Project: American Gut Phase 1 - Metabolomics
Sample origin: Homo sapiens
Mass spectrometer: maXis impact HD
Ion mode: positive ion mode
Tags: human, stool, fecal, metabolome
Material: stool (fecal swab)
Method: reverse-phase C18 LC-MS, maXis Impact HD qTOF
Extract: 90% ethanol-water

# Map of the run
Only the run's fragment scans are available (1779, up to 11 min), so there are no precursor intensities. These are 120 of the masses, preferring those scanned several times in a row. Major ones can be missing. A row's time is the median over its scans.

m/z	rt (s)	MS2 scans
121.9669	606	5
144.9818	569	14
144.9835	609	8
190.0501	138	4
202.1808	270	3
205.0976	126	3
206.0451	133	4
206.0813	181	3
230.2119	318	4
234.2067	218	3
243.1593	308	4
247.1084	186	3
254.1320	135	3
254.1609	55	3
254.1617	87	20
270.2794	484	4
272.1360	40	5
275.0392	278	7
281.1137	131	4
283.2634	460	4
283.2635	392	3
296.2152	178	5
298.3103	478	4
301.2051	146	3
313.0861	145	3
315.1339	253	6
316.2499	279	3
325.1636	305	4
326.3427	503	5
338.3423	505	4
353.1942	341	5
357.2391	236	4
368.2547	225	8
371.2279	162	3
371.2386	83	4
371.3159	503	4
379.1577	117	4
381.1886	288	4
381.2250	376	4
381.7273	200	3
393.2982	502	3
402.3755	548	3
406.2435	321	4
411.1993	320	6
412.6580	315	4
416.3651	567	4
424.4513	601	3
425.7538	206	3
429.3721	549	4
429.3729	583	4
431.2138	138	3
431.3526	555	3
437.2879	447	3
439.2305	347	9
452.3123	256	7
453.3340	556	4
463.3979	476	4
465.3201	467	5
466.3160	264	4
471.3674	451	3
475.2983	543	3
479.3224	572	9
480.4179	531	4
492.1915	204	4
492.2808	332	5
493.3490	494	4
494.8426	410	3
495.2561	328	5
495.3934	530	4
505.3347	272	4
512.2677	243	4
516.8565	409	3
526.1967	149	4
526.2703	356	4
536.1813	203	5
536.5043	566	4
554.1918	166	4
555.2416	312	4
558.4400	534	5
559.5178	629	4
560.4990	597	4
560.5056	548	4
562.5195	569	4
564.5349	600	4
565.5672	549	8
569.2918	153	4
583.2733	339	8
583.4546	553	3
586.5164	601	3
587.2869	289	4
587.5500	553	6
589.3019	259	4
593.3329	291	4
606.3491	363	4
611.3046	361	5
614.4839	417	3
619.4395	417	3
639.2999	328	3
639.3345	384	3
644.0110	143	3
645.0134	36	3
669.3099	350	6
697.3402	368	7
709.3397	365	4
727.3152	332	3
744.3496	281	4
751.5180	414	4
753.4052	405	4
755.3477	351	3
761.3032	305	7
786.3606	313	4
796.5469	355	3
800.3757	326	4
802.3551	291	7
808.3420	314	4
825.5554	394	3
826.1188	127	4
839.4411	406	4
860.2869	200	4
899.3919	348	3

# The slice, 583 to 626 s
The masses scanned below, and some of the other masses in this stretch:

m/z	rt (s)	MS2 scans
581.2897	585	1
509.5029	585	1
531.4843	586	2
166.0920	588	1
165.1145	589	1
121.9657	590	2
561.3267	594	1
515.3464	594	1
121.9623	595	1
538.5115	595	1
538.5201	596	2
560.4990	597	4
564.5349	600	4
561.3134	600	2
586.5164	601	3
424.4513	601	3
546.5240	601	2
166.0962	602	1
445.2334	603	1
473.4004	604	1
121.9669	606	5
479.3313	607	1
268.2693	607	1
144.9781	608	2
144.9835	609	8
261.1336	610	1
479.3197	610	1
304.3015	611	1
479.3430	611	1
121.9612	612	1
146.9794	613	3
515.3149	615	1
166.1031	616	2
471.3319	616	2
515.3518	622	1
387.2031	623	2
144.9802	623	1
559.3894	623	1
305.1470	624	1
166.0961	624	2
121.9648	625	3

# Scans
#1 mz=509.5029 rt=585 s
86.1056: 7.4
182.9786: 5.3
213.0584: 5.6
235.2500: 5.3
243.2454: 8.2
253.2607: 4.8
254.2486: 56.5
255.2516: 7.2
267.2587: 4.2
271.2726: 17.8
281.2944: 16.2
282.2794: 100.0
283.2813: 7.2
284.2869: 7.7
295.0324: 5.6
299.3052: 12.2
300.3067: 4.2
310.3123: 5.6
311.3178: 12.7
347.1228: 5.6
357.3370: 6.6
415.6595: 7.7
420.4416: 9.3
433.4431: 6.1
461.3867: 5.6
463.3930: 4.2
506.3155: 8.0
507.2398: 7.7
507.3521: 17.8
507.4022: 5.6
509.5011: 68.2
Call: Best ion formula, uncertain: C32H65N2O2+. A better scan would help confirm this.
Assigned peaks: 254.2486 C16H32NO+; 281.2944 C18H37N2+; 282.2794 C18H36NO+; 299.3052 C18H39N2O+; 310.3123 C20H40NO+; 433.4431 C30H57O+ (loss of C2H8N2O); 509.5011 precursor
Possible structures for C32H64N2O2 [M+H]+ (probability): N-[2-(tetradecanoylamino)ethyl]hexadecanamide, CCCCCCCCCCCCCCCC(=O)NCCNC(=O)CCCCCCCCCCCCC 0.09; N-[4-(tetradecanoylamino)butyl]tetradecanamide, CCCCCCCCCCCCCC(=O)NCCCCNC(=O)CCCCCCCCCCCCC 0.03; none of these 0.88

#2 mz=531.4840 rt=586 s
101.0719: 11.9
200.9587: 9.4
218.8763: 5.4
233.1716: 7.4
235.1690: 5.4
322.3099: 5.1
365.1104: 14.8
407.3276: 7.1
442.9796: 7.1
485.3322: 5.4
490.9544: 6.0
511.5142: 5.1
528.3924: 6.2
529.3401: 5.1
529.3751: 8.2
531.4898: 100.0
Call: Best ion formula, uncertain: C32H64N2NaO2+. Another ion of the same compound would help confirm this.

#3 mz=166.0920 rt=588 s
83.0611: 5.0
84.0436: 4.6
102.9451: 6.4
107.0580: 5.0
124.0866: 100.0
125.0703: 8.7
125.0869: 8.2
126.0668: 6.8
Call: No confident formula. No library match.

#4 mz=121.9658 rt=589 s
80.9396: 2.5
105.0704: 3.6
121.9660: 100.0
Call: Likely inorganic or metal-containing ion. A better scan would help confirm this.

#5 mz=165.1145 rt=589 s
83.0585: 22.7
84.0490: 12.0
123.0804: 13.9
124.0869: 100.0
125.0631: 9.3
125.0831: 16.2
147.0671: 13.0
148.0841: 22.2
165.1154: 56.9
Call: Ranked ion formulas (unconfirmed): C8H13N4+ 0.74. Under C8H13N4+: assigned product ions: 125.0831 C5H9N4+, 124.0869 C6H10N3+. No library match.

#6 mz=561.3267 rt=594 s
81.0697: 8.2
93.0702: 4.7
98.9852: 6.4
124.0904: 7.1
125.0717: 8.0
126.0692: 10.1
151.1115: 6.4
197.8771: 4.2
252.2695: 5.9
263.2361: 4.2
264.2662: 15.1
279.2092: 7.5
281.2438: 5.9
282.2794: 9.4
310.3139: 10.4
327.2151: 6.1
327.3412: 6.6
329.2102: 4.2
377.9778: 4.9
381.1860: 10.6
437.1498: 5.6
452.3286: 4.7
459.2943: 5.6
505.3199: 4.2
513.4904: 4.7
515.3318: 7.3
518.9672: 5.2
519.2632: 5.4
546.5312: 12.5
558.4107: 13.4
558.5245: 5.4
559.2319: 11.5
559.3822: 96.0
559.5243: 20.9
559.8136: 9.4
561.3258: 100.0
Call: Low-mass fragments fit 125.0717 C6H9N2O+, 81.0697 C6H9+. No confident formula. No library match.

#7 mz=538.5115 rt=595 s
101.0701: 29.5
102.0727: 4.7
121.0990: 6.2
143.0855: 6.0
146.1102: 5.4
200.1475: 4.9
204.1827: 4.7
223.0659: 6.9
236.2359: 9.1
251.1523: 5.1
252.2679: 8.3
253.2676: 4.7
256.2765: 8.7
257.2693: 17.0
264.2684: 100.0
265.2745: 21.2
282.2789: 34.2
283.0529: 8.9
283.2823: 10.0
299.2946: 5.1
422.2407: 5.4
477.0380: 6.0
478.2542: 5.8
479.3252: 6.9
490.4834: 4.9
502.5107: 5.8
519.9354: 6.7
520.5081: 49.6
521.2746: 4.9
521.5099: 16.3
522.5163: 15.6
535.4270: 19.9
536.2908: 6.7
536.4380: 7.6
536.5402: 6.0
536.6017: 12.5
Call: Low-mass fragments fit 143.0855 C11H11+, 101.0701 C4H9N2O+. No confident formula. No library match.

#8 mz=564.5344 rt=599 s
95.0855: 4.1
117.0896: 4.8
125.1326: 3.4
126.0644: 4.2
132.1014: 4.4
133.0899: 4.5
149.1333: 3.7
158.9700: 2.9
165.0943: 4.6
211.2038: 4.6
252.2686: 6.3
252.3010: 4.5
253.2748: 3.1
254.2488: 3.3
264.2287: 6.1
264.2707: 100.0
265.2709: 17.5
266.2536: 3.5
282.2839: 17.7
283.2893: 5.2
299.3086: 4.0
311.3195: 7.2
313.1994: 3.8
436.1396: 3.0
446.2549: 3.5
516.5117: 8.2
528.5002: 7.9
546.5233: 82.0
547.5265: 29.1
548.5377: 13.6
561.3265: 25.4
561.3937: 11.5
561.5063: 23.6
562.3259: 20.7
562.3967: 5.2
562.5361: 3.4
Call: The ion is C36H70NO3+. A better scan would help confirm this.

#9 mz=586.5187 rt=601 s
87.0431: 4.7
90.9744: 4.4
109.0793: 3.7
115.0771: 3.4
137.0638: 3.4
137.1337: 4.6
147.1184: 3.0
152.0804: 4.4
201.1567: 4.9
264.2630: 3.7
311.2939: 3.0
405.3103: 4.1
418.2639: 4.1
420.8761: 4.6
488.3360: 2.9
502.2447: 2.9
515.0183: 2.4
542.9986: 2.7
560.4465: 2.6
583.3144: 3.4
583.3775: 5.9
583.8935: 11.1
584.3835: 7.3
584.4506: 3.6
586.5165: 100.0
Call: The ion is C36H69NNaO3+. Another ion of the same compound would help confirm this.

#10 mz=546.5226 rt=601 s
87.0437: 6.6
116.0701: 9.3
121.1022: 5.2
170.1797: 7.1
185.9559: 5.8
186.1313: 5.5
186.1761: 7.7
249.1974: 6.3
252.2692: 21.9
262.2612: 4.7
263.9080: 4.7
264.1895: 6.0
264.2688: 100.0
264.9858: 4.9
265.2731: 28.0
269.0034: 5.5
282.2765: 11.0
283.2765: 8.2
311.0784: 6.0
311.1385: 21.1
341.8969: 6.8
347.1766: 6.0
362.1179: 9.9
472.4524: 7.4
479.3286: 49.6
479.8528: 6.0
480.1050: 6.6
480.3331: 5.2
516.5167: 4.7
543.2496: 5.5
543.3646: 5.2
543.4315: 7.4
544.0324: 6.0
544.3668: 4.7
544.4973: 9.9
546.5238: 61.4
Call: Best ion formula, uncertain: C36H68NO2+. Likely class: Sphingolipids.
Assigned peaks: 87.0437 C4H7O2+; 116.0701 C5H10NO2+; 121.1022 C9H13+; 252.2692 C17H34N+; 264.2688 C18H34N+; 472.4524 C32H58NO+ (loss of C4H10O); 516.5167 C35H66NO+ (loss of CH2O); 546.5238 precursor

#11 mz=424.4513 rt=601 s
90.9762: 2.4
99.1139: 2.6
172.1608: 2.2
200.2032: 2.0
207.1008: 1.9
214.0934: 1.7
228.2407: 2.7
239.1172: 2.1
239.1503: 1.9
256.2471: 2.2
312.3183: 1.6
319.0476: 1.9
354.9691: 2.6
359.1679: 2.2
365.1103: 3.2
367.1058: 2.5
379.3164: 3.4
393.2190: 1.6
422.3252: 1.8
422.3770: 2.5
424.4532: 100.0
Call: Best ion formula, uncertain: C28H58NO+. A better scan would help confirm this.

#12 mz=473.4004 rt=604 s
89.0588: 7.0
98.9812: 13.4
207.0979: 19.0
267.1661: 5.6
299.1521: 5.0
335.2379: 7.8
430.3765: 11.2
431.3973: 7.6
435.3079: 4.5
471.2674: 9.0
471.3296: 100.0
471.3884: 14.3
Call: Best ion formula, uncertain: C31H53O3+. Some main peaks are unassigned, so the spectrum may be mixed.

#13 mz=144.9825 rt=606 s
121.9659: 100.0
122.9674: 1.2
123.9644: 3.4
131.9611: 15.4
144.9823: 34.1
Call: Likely inorganic or metal-containing ion.

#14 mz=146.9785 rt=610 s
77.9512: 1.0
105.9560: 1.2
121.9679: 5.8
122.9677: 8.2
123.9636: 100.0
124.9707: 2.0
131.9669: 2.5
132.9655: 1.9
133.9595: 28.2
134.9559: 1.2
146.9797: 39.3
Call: Likely inorganic or metal-containing ion.

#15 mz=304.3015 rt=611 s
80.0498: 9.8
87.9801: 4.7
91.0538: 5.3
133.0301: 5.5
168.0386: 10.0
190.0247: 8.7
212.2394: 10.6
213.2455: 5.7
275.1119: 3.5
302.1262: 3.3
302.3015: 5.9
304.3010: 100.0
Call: Best ion formula, uncertain: C21H38N+.

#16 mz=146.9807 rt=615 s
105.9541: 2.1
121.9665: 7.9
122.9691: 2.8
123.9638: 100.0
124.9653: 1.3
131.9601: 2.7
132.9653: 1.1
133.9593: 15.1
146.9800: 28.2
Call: Likely inorganic or metal-containing ion.

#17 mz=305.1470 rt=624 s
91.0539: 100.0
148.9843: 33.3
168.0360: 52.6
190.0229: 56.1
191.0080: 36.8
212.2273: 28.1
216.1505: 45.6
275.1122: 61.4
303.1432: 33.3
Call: Best ion formula, uncertain: C14H22N2NaO4+. A better scan would help confirm this.
Assigned peaks: 91.0539 C7H7+; 190.0229 C8H7NaO4+•; 275.1122 C13H18NNaO4+•

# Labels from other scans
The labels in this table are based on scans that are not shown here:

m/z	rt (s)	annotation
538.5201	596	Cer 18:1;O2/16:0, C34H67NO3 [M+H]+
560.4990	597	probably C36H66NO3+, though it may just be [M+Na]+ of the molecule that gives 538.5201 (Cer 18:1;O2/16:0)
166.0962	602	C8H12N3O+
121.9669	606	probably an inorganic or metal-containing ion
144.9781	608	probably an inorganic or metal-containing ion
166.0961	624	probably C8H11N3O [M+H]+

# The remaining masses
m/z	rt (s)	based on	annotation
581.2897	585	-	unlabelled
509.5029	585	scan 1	tentatively C32H65N2O2+
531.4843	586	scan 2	tentatively C32H64N2NaO2+
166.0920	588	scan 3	unlabelled
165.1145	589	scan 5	unlabelled
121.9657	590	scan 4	probably an inorganic or metal-containing ion
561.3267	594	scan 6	unlabelled
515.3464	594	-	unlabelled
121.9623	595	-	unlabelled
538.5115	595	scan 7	unlabelled
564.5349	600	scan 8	probably C36H70NO3+
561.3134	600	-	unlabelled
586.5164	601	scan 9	probably C36H69NNaO3+
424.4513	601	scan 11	tentatively C28H58NO+
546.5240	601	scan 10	tentatively C36H68NO2+
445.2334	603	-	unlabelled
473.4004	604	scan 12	tentatively C31H53O3+ (the spectrum may be mixed)
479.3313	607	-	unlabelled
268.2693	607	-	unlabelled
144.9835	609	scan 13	probably an inorganic or metal-containing ion
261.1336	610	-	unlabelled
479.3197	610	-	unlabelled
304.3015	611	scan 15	tentatively C21H38N+
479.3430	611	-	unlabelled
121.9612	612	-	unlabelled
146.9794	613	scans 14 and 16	probably an inorganic or metal-containing ion
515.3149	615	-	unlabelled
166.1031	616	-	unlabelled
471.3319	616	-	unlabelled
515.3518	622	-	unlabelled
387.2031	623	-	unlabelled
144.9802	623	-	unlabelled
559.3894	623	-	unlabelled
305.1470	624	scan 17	tentatively C14H22N2NaO4+
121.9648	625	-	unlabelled